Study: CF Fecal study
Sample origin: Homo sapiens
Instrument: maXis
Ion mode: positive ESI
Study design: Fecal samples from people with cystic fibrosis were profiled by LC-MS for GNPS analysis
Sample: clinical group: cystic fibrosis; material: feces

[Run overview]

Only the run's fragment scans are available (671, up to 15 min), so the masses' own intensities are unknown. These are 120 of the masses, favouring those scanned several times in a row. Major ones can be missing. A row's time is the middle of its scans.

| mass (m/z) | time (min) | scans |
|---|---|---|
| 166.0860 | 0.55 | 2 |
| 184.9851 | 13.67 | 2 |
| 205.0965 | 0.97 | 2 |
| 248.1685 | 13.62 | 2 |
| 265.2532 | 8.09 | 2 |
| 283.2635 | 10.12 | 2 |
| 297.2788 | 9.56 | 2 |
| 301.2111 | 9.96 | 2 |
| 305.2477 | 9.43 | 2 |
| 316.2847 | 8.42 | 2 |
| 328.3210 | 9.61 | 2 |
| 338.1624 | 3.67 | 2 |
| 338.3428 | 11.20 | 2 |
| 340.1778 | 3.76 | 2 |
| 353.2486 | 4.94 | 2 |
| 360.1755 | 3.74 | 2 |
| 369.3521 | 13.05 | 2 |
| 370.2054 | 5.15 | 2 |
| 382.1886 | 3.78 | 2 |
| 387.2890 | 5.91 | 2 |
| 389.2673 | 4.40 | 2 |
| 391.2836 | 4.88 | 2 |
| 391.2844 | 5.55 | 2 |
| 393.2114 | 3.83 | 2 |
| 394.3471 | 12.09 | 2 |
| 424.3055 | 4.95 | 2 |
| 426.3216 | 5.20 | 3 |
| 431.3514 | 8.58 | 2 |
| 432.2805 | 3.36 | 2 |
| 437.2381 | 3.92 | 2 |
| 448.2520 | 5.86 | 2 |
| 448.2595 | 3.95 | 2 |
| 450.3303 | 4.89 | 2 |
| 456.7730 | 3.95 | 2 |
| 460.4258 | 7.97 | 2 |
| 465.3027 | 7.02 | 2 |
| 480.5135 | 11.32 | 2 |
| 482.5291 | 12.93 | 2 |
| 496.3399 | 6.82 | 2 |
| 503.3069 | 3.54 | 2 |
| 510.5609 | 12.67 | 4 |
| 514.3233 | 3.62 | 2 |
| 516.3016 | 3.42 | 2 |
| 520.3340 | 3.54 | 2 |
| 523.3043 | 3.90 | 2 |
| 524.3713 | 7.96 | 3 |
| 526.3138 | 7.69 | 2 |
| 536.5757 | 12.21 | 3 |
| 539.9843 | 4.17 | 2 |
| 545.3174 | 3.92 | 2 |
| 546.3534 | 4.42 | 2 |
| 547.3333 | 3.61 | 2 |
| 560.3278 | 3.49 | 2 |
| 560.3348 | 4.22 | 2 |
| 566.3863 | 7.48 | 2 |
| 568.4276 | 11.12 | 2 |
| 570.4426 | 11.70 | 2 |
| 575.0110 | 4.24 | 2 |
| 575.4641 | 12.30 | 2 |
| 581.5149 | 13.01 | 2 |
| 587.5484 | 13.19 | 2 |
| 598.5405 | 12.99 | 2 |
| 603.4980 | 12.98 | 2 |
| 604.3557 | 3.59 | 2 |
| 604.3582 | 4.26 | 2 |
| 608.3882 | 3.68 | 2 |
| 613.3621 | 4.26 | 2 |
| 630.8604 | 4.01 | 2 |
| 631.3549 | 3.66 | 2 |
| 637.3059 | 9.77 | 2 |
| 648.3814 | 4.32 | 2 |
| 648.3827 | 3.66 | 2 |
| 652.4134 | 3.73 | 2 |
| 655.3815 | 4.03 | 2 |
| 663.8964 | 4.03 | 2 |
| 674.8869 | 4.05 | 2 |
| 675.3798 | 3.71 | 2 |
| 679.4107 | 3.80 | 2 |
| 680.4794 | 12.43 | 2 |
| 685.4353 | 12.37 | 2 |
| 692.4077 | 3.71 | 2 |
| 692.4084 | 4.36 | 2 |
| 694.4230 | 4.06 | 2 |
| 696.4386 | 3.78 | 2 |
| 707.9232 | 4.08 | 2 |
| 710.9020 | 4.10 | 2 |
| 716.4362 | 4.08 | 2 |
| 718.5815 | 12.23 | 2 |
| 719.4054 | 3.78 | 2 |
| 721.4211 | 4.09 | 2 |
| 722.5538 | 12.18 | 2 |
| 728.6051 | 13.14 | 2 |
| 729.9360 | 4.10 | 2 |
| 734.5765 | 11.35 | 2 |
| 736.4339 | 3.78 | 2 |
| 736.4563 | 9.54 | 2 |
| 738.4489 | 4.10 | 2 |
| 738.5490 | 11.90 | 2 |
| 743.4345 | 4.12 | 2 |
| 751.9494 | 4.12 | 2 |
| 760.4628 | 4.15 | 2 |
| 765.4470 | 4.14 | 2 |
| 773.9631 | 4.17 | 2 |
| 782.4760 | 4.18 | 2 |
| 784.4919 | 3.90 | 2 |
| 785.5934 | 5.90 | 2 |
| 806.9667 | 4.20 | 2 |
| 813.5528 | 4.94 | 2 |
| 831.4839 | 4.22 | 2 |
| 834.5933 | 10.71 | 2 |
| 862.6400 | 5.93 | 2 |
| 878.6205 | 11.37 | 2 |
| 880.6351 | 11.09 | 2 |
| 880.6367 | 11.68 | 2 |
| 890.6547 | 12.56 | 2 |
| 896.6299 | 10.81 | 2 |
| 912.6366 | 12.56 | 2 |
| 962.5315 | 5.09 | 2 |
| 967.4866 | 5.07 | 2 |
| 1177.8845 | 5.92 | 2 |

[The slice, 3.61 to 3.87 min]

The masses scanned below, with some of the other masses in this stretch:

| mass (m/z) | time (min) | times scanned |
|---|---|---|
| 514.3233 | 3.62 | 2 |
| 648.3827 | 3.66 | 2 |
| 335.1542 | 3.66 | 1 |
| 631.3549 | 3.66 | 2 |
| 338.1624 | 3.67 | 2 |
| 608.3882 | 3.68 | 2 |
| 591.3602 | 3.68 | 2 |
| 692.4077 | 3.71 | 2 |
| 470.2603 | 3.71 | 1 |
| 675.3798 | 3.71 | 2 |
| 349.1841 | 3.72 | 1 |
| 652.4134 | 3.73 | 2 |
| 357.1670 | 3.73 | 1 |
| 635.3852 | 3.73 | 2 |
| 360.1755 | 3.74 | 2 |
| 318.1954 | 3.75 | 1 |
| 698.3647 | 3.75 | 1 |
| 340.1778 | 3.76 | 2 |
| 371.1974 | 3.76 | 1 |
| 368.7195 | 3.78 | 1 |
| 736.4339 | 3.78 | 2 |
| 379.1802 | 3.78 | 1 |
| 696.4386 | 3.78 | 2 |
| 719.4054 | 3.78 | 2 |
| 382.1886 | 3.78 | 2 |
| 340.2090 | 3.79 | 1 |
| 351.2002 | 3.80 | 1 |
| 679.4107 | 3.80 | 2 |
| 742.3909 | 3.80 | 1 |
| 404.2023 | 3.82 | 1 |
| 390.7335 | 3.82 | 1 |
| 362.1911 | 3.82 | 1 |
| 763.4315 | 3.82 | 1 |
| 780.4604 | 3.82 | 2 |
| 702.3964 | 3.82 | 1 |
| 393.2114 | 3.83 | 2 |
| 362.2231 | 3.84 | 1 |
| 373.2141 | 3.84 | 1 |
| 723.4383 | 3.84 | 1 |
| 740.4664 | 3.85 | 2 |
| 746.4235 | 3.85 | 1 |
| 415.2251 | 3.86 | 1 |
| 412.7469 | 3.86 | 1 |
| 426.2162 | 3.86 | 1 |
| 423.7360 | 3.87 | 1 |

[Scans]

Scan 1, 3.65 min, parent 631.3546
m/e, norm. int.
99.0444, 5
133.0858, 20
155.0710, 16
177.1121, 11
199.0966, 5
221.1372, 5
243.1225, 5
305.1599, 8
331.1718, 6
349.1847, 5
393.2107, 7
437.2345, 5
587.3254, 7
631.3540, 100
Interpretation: Best ion formula, uncertain: C28H55O15+. A better scan would help confirm this. (p = 0.72).
Fragment ions:
  99.0444: C5H7O2+
  133.0858: C6H13O3+
  177.1121: C8H17O4+
  199.0966: C10H15O4+
  221.1372: C10H21O5+
  243.1225: C12H19O5+
  305.1599: C14H25O7+
  349.1847: C16H29O8+
  393.2107: C18H33O9+
  437.2345: C20H37O10+
  587.3254: C26H51O14+ loss of C2H4O
  631.3540: C28H55O15+ precursor

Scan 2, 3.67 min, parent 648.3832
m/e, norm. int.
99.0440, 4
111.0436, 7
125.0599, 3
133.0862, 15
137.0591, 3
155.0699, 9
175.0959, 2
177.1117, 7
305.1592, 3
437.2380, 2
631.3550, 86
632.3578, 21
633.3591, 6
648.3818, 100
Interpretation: Ion C28H58NO15+, likely [M+NH4]+ of C28H54O15; structure open. (p = 0.92).
Fragment ions:
  99.0440: C5H7O2+
  111.0436: C6H7O2+
  133.0862: C6H13O3+
  155.0699: C8H11O3+
  177.1117: C8H17O4+
  631.3550: C28H55O15+ loss of NH3
  648.3818: C28H58NO15+ precursor
Ranked candidates for C28H54O15 [M+NH4]+:
  0.08 OCCOCCOCCOCCOCCOCCOC1COC2C(OCCOCCOCCOCCOCCO)COC12 (in silico)
  0.05 O=C(O)CCCCC(=O)OCCOCCOCCOCCOCCOCCOCCOCCOCCOCCOCCO
  0.87 something else

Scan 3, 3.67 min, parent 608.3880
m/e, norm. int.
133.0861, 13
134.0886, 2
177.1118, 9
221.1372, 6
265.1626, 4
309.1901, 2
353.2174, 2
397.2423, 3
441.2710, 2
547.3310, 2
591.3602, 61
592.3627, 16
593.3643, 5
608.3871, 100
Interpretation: [M+NH4]+ of C26H54O14, probably HO-PEG13-OH, OCCOCCOCCOCCOCCOCCOCCOCCOCCOCCOCCOCCOCCO. (p = 0.74).
Fragment ions:
  133.0861: C6H13O3+ (*CCOCCOCCO)
  177.1118: C8H17O4+ (*CCOCCOCCOCCO)
  221.1372: C10H21O5+ (*CCOCCOCCOCCOCCO)
  265.1626: C12H25O6+ (*CCOCCOCCOCCOCCOCCO)
  591.3602: C26H55O14+ loss of NH3
  608.3871: C26H58NO14+ precursor
Ranked candidates for C26H54O14 [M+NH4]+:
  0.74 HO-PEG13-OH, OCCOCCOCCOCCOCCOCCOCCOCCOCCOCCOCCOCCOCCO
  0.26 something else

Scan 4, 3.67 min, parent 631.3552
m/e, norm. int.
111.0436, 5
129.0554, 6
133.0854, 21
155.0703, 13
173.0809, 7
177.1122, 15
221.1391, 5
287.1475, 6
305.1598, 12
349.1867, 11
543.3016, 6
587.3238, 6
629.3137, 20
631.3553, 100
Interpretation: Elutes with scan 2, and the two masses fit one molecule, C28H54O15, as [M+NH4]+ there and [M+H]+ here. The ion is then C28H55O15+.
Fragment ions:
  111.0436: C6H7O2+
  133.0854: C6H13O3+
  155.0703: C8H11O3+
  173.0809: C8H13O4+
  177.1122: C8H17O4+
  287.1475: C14H23O6+
  305.1598: C14H25O7+
  349.1867: C16H29O8+
  543.3016: C24H47O13+ loss of C4H8O2
  587.3238: C26H51O14+ loss of C2H4O
  631.3553: C28H55O15+ precursor

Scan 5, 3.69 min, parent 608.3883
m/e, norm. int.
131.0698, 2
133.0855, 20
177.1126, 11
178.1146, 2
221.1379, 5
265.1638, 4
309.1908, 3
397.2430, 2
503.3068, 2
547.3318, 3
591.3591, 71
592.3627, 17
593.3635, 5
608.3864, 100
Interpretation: [M+NH4]+ of C26H54O14, probably HO-PEG13-OH, OCCOCCOCCOCCOCCOCCOCCOCCOCCOCCOCCOCCOCCO. (p = 0.84). Likely class: Organooxygen compounds.
Fragment ions:
  133.0855: C6H13O3+ (*CCOCCOCCO)
  177.1126: C8H17O4+ (*CCOCCOCCOCCO)
  221.1379: C10H21O5+ (*CCOCCOCCOCCOCCO)
  265.1638: C12H25O6+ (*CCOCCOCCOCCOCCOCCO)
  591.3591: C26H55O14+ loss of NH3
  608.3864: C26H58NO14+ precursor
Ranked candidates for C26H54O14 [M+NH4]+:
  0.84 HO-PEG13-OH, OCCOCCOCCOCCOCCOCCOCCOCCOCCOCCOCCOCCOCCO
  0.16 something else

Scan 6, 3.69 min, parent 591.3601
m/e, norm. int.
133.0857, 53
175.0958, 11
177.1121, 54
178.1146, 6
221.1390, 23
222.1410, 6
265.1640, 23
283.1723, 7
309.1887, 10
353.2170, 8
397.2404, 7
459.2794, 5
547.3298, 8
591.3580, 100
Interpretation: Appears at about the same time as scan 3, and together they fit one molecule, C26H54O14, as [M+NH4]+ there and [M+H]+ here. So this ion is probably C26H55O14+.
Fragment ions:
  133.0857: C6H13O3+
  175.0958: C8H15O4+
  177.1121: C8H17O4+
  221.1390: C10H21O5+
  265.1640: C12H25O6+
  309.1887: C14H29O7+
  353.2170: C16H33O8+
  397.2404: C18H37O9+
  459.2794: C20H43O11+
  547.3298: C24H51O13+ loss of C2H4O
  591.3580: C26H55O14+ precursor

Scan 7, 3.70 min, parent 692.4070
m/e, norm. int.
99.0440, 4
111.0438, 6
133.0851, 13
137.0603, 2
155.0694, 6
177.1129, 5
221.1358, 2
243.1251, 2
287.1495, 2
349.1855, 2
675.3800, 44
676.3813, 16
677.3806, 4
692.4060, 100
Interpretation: Ion C30H62NO16+, likely [M+NH4]+ of C30H58O16; structure open. (p = 0.90).
Fragment ions:
  99.0440: C5H7O2+
  111.0438: C6H7O2+
  133.0851: C6H13O3+
  137.0603: C8H9O2+
  155.0694: C8H11O3+
  675.3800: C30H59O16+ loss of NH3
  692.4060: C30H62NO16+ precursor
Ranked candidates for C30H58O16 [M+NH4]+:
  0.08 OCCOCCOCCOCCOCCOCCOC1COC2C(OCCOCCOCCOCCOCCOCCO)COC12 (in silico)
  0.04 O=C(O)CCCCC(=O)OCCOCCOCCOCCOCCOCCOCCOCCOCCOCCOCCOCCO
  0.03 O=C(CCCCC(=O)OCCOCCOCCOCCOCCOCCO)OCCOCCOCCOCCOCCOCCO (in silico)
  0.85 something else

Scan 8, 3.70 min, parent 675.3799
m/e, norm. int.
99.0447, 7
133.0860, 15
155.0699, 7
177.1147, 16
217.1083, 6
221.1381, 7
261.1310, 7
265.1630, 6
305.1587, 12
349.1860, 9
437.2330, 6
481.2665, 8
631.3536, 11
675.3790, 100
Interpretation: Appears at about the same time as scan 7, and together they fit one molecule, C30H58O16, as [M+NH4]+ there and [M+H]+ here. That would make the ion C30H59O16+.
Fragment ions:
  99.0447: C5H7O2+
  133.0860: C6H13O3+
  155.0699: C8H11O3+
  221.1381: C10H21O5+
  265.1630: C12H25O6+
  305.1587: C14H25O7+
  349.1860: C16H29O8+
  631.3536: C28H55O15+ loss of C2H4O
  675.3790: C30H59O16+ precursor

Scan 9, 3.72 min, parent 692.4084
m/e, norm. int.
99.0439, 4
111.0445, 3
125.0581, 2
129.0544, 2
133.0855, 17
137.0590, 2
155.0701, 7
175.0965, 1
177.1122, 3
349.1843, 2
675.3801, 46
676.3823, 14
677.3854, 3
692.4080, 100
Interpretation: Ion C30H62NO16+, likely [M+NH4]+ of C30H58O16; structure open. (p = 0.90).
Fragment ions:
  99.0439: C5H7O2+
  111.0445: C6H7O2+
  129.0544: C6H9O3+
  133.0855: C6H13O3+
  155.0701: C8H11O3+
  177.1122: C8H17O4+
  675.3801: C30H59O16+ loss of NH3
  692.4080: C30H62NO16+ precursor
Ranked candidates for C30H58O16 [M+NH4]+:
  0.08 OCCOCCOCCOCCOCCOCCOC1COC2C(OCCOCCOCCOCCOCCOCCO)COC12 (in silico)
  0.04 O=C(O)CCCCC(=O)OCCOCCOCCOCCOCCOCCOCCOCCOCCOCCOCCOCCO
  0.03 O=C(CCCCC(=O)OCCOCCOCCOCCOCCOCCO)OCCOCCOCCOCCOCCOCCO (in silico)
  0.85 something else

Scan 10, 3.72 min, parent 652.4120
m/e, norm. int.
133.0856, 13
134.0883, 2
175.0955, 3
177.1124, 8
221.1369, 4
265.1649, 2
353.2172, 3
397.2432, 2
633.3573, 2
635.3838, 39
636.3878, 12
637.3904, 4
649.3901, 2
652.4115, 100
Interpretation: [M+NH4]+ of C28H58O15, probably HO-PEG14-OH, OCCOCCOCCOCCOCCOCCOCCOCCOCCOCCOCCOCCOCCOCCO. (p = 0.81). Likely class: Organooxygen compounds.
Fragment ions:
  133.0856: C6H13O3+ (*CCOCCOCCO)
  175.0955: C8H15O4+
  177.1124: C8H17O4+ (*CCOCCOCCOCCO)
  221.1369: C10H21O5+ (*CCOCCOCCOCCOCCO)
  265.1649: C12H25O6+ (*CCOCCOCCOCCOCCOCCO)
  353.2172: C16H33O8+ (*CCOCCOCCOCCOCCOCCOCCOCCO)
  635.3838: C28H59O15+ loss of NH3
  652.4115: C28H62NO15+ precursor
Ranked candidates for C28H58O15 [M+NH4]+:
  0.81 HO-PEG14-OH, OCCOCCOCCOCCOCCOCCOCCOCCOCCOCCOCCOCCOCCOCCO
  0.19 something else

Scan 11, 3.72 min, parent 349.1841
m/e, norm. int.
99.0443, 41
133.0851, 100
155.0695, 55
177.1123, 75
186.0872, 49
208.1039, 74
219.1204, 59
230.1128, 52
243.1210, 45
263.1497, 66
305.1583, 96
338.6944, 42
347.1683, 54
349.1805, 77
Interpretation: Best structure, with high confidence: heptaethylene glycol, OCCOCCOCCOCCOCCOCCOCCO (C14H30O8, [M+Na]+).

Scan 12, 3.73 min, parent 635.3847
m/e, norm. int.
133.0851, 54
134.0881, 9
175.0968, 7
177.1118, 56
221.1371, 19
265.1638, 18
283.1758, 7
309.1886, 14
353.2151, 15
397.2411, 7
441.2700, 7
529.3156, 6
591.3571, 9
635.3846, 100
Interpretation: Appears at about the same time as scan 10, and the two masses fit one molecule, C28H58O15, as [M+NH4]+ there and [M+H]+ here. That would make the ion C28H59O15+.
Fragment ions:
  133.0851: C6H13O3+
  175.0968: C8H15O4+
  177.1118: C8H17O4+
  221.1371: C10H21O5+
  265.1638: C12H25O6+
  283.1758: C12H27O7+
  309.1886: C14H29O7+
  353.2151: C16H33O8+
  397.2411: C18H37O9+
  441.2700: C20H41O10+
  591.3571: C26H55O14+ loss of C2H4O
  635.3846: C28H59O15+ precursor

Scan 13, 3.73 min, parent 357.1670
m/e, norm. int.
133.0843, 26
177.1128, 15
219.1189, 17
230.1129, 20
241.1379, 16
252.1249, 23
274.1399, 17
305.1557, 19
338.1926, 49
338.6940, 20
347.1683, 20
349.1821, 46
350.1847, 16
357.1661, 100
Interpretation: No confident formula. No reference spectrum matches.

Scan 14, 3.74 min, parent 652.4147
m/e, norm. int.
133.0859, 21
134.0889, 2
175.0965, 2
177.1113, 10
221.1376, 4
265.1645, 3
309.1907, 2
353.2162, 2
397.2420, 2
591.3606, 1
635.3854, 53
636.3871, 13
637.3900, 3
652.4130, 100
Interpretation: [M+NH4]+ of C28H58O15, probably HO-PEG14-OH, OCCOCCOCCOCCOCCOCCOCCOCCOCCOCCOCCOCCOCCOCCO. (p = 0.82). Likely class: Organooxygen compounds.
Fragment ions:
  133.0859: C6H13O3+ (*CCOCCOCCO)
  177.1113: C8H17O4+ (*CCOCCOCCOCCO)
  221.1376: C10H21O5+ (*CCOCCOCCOCCOCCO)
  265.1645: C12H25O6+ (*CCOCCOCCOCCOCCOCCO)
  635.3854: C28H59O15+ loss of NH3
  652.4130: C28H62NO15+ precursor
Ranked candidates for C28H58O15 [M+NH4]+:
  0.82 HO-PEG14-OH, OCCOCCOCCOCCOCCOCCOCCOCCOCCOCCOCCOCCOCCOCCO
  0.18 something else

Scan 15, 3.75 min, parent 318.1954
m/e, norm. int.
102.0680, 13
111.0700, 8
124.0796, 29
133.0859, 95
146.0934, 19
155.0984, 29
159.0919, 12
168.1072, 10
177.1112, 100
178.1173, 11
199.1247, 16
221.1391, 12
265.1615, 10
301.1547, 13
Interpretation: No confident formula. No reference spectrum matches.

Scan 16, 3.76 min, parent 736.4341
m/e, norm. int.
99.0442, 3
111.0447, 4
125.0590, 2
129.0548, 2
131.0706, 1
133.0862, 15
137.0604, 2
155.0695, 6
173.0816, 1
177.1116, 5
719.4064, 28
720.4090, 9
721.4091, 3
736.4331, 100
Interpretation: Best ion formula, uncertain: C32H66NO17+. (p = 0.56).
Fragment ions:
  99.0442: C5H7O2+
  111.0447: C6H7O2+
  125.0590: C7H9O2+
  129.0548: C6H9O3+
  131.0706: C6H11O3+
  133.0862: C6H13O3+
  155.0695: C8H11O3+
  177.1116: C8H17O4+
  719.4064: C32H63O17+ loss of NH3
  736.4331: C32H66NO17+ precursor

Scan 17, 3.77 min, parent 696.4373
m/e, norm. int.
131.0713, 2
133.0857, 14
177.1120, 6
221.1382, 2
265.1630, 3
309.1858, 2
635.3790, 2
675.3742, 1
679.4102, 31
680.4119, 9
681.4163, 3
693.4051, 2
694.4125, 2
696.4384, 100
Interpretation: [M+NH4]+ of C30H62O16, probably HO-PEG15-OH, OCCOCCOCCOCCOCCOCCOCCOCCOCCOCCOCCOCCOCCOCCOCCO. (p = 0.73). Likely class: Organooxygen compounds.
Fragment ions:
  133.0857: C6H13O3+ (*CCOCCOCCO)
  177.1120: C8H17O4+ (*CCOCCOCCOCCO)
  221.1382: C10H21O5+ (*CCOCCOCCOCCOCCO)
  265.1630: C12H25O6+ (*CCOCCOCCOCCOCCOCCO)
  309.1858: C21H25O2+
  679.4102: C30H63O16+ loss of NH3
  696.4384: C30H66NO16+ precursor
Ranked candidates for C30H62O16 [M+NH4]+:
  0.73 HO-PEG15-OH, OCCOCCOCCOCCOCCOCCOCCOCCOCCOCCOCCOCCOCCOCCOCCO
  0.27 something else

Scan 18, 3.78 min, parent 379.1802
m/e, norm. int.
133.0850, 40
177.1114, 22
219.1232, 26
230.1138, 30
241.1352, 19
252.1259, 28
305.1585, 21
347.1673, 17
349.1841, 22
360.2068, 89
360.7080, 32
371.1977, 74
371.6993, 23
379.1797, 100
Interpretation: No confident formula. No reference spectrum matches.

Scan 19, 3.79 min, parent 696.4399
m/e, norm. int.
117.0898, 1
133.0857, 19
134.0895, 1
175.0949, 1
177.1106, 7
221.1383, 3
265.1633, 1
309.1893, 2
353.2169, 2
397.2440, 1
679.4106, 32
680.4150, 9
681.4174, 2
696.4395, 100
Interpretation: [M+NH4]+ of C30H62O16; a weak lead is HO-PEG15-OH, OCCOCCOCCOCCOCCOCCOCCOCCOCCOCCOCCOCCOCCOCCOCCO or something close to it. A better scan would help confirm this. (p = 0.66).
Fragment ions:
  133.0857: C6H13O3+
  221.1383: C10H21O5+
  309.1893: C14H29O7+
  353.2169: C16H33O8+
  679.4106: C30H63O16+ loss of NH3
  696.4395: C30H66NO16+ precursor
Ranked candidates for C30H62O16 [M+NH4]+:
  0.28 HO-PEG15-OH, OCCOCCOCCOCCOCCOCCOCCOCCOCCOCCOCCOCCOCCOCCOCCO
  0.72 something else

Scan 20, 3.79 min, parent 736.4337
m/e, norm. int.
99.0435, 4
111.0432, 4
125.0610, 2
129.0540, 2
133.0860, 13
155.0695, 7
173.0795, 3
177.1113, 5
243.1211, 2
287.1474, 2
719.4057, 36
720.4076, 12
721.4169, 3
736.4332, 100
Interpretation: Best ion formula, uncertain: C32H66NO17+. (p = 0.56).
Fragment ions:
  99.0435: C5H7O2+
  111.0432: C6H7O2+
  129.0540: C6H9O3+
  133.0860: C6H13O3+
  155.0695: C8H11O3+
  173.0795: C8H13O4+
  177.1113: C8H17O4+
  243.1211: C12H19O5+
  287.1474: C14H23O6+
  719.4057: C32H63O17+ loss of NH3
  736.4332: C32H66NO17+ precursor

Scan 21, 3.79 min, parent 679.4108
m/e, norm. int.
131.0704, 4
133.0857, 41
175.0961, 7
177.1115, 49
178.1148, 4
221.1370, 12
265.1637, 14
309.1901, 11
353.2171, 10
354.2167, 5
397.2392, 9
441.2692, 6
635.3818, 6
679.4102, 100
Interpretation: Comes out with scan 17, and the two masses fit one molecule, C30H62O16, as [M+NH4]+ there and [M+H]+ here. Tentatively HO-PEG15-OH, OCCOCCOCCOCCOCCOCCOCCOCCOCCOCCOCCOCCOCCOCCOCCO (C30H62O16, [M+H]+). (p = 0.56). Likely class: Organooxygen compounds.
Fragment ions:
  131.0704: C6H11O3+
  133.0857: C6H13O3+
  175.0961: C8H15O4+
  177.1115: C8H17O4+
  221.1370: C10H21O5+
  265.1637: C12H25O6+
  309.1901: C14H29O7+
  353.2171: C16H33O8+
  354.2167: C23H30O3+•
  441.2692: C20H41O10+
  635.3818: C28H59O15+ loss of C2H4O
  679.4102: C30H63O16+ precursor
Ranked candidates for C30H62O16 [M+H]+:
  0.56 HO-PEG15-OH, OCCOCCOCCOCCOCCOCCOCCOCCOCCOCCOCCOCCOCCOCCOCCO
  0.44 something else

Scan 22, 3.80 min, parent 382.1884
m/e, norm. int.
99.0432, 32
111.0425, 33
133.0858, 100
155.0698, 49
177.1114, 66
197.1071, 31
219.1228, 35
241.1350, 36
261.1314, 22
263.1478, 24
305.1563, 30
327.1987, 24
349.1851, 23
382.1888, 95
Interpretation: Low-mass fragments fit 133.0858 C6H13O3+. No confident formula. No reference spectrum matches.

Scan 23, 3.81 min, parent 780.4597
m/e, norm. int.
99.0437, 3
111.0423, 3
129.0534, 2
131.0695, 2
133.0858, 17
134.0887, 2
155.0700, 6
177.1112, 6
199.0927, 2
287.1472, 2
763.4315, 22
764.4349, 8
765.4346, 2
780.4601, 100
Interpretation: Precursor loses NH3 to 763.4315. Low-mass fragments fit 155.0700 C8H11O3+, 133.0858 C6H13O3+. No confident formula. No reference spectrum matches.

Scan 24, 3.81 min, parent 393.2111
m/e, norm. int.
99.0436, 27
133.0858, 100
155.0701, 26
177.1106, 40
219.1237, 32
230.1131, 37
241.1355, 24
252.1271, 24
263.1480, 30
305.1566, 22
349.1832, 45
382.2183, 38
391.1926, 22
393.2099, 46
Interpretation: Low-mass fragments fit 155.0701 C8H11O3+, 133.0858 C6H13O3+. No confident formula. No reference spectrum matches.

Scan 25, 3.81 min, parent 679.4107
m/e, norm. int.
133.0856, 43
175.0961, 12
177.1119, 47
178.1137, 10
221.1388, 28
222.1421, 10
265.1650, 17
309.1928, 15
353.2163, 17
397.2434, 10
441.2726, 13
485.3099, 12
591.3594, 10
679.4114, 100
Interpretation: Comes out with scan 17, and the two masses fit one molecule, C30H62O16, as [M+NH4]+ there and [M+H]+ here. Tentatively HO-PEG15-OH, OCCOCCOCCOCCOCCOCCOCCOCCOCCOCCOCCOCCOCCOCCOCCO (C30H62O16, [M+H]+). (p = 0.55). Likely class: Organooxygen compounds.
Fragment ions:
  133.0856: C6H13O3+
  175.0961: C8H15O4+
  177.1119: C8H17O4+
  221.1388: C10H21O5+
  265.1650: C12H25O6+
  353.2163: C16H33O8+
  397.2434: C18H37O9+
  591.3594: C26H55O14+ loss of C4H8O2
  679.4114: C30H63O16+ precursor
Ranked candidates for C30H62O16 [M+H]+:
  0.55 HO-PEG15-OH, OCCOCCOCCOCCOCCOCCOCCOCCOCCOCCOCCOCCOCCOCCOCCO
  0.45 something else

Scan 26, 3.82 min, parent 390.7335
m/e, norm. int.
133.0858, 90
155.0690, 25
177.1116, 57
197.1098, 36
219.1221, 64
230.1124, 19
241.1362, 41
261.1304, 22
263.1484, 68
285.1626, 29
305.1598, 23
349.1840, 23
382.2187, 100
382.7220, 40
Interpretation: Low-mass fragments fit 133.0858 C6H13O3+. No confident formula. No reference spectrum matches.

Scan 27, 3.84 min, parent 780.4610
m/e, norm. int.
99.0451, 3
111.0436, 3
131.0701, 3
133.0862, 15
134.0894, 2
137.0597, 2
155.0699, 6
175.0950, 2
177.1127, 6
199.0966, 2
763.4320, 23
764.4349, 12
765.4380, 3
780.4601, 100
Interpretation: Precursor loses NH3 to 763.4320. Low-mass fragments fit 155.0699 C8H11O3+, 133.0862 C6H13O3+, 131.0701 C6H11O3+. No confident formula. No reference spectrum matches.

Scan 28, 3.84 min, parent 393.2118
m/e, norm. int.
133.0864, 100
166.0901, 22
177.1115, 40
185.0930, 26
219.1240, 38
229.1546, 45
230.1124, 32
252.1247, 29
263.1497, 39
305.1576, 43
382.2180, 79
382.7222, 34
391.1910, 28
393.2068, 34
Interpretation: Low-mass fragments fit 133.0864 C6H13O3+. No confident formula. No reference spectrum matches.

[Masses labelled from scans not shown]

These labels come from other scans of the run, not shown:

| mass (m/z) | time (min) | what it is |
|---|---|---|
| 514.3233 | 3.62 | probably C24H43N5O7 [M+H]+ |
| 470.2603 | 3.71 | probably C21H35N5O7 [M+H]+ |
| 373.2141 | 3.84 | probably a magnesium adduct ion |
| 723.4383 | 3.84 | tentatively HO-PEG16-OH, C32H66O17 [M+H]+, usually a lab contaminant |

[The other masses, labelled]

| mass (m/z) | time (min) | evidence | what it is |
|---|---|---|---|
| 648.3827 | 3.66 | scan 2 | probably C28H54O15 [M+NH4]+, in a PEG-type series, so probably a contaminant |
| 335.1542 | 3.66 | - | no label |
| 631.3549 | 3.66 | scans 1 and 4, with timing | probably [M+H]+ of the molecule that gives 648.3827 (C28H54O15), in a PEG-type series, so probably a contaminant |
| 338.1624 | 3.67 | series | probably a PEG-type polymer or detergent, in a series with steps of C2H4O |
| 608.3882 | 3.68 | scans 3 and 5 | likely HO-PEG13-OH, C26H54O14 [M+NH4]+, usually a lab contaminant |
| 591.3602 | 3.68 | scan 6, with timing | probably [M+H]+ of the molecule that gives 608.3882 (likely HO-PEG13-OH), usually a lab contaminant |
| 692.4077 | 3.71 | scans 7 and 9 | probably C30H58O16 [M+NH4]+, in a PEG-type series, so probably a contaminant |
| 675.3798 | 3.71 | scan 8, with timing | probably C30H59O16+, though it may just be [2M+Na]+ of the molecule that gives 349.1841 (likely heptaethylene glycol), usually a lab contaminant |
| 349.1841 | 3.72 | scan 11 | likely heptaethylene glycol, C14H30O8 [M+Na]+, usually a lab contaminant |
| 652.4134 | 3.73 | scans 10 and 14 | likely HO-PEG14-OH, C28H58O15 [M+NH4]+, usually a lab contaminant |
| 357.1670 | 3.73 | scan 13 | no label |
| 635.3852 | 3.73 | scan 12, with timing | probably [M+H]+ of the molecule that gives 652.4134 (likely HO-PEG14-OH), usually a lab contaminant |
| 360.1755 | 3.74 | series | probably a PEG-type polymer or detergent, in a series with steps of C2H4O |
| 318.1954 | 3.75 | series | probably a PEG-type polymer or detergent, in a series with steps of C2H4O |
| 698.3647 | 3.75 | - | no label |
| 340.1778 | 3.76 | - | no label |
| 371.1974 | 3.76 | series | probably a PEG-type polymer or detergent, in a series with steps of C2H4O |
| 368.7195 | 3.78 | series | probably a PEG-type polymer or detergent, in a series with steps of C2H4O |
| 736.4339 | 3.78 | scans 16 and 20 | tentatively C32H66NO17+, in a PEG-type series, so probably a contaminant |
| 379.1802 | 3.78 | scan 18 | no label |
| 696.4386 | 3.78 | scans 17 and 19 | likely HO-PEG15-OH, C30H62O16 [M+NH4]+, usually a lab contaminant |
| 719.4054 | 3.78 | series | probably a PEG-type polymer or detergent, in a series with steps of C2H4O |
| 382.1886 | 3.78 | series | probably a PEG-type polymer or detergent, in a series with steps of C2H4O |
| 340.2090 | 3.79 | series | probably a PEG-type polymer or detergent, in a series with steps of C2H4O |
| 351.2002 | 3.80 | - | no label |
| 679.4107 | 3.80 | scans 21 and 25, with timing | probably [M+H]+ of the molecule that gives 696.4386 (likely HO-PEG15-OH), usually a lab contaminant |
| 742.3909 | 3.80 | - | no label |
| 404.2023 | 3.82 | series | probably a PEG-type polymer or detergent, in a series with steps of C2H4O |
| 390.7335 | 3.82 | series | probably a PEG-type polymer or detergent, in a series with steps of C2H4O |
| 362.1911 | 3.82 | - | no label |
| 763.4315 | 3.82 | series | probably a PEG-type polymer or detergent, in a series with steps of C2H4O |
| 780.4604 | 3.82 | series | probably a PEG-type polymer or detergent, in a series with steps of C2H4O |
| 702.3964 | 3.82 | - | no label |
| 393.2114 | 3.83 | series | probably a PEG-type polymer or detergent, in a series with steps of C2H4O |
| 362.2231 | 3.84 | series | probably a PEG-type polymer or detergent, in a series with steps of C2H4O |
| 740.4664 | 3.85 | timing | probably [M+NH4]+ of the molecule that gives 723.4383 (tentatively HO-PEG16-OH), usually a lab contaminant |
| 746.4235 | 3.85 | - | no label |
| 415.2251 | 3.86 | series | probably a PEG-type polymer or detergent, in a series with steps of C2H4O |
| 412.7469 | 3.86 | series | probably a PEG-type polymer or detergent, in a series with steps of C2H4O |
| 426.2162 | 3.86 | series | probably a PEG-type polymer or detergent, in a series with steps of C2H4O |
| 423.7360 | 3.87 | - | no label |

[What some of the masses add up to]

- At 3.66 min, 2 masses probably come from one molecule, C28H54O15, in a PEG-type series, so probably a contaminant: 648.3827 [M+NH4]+ and 631.3549 [M+H]+.
- At 3.68 min, 2 masses probably come from one molecule, likely HO-PEG13-OH (C26H54O14), usually a lab contaminant: 608.3882 [M+NH4]+ and 591.3602 [M+H]+.
- At 3.73 min, 2 masses probably come from one molecule, likely HO-PEG14-OH (C28H58O15), usually a lab contaminant: 652.4134 [M+NH4]+ and 635.3852 [M+H]+.
- At 3.78 min, 2 masses probably come from one molecule, likely HO-PEG15-OH (C30H62O16), usually a lab contaminant: 696.4386 [M+NH4]+ and 679.4107 [M+H]+.
- At 3.84 min, 2 masses probably come from one molecule, tentatively HO-PEG16-OH (C32H66O17), usually a lab contaminant: 723.4383 [M+H]+ and 740.4664 [M+NH4]+.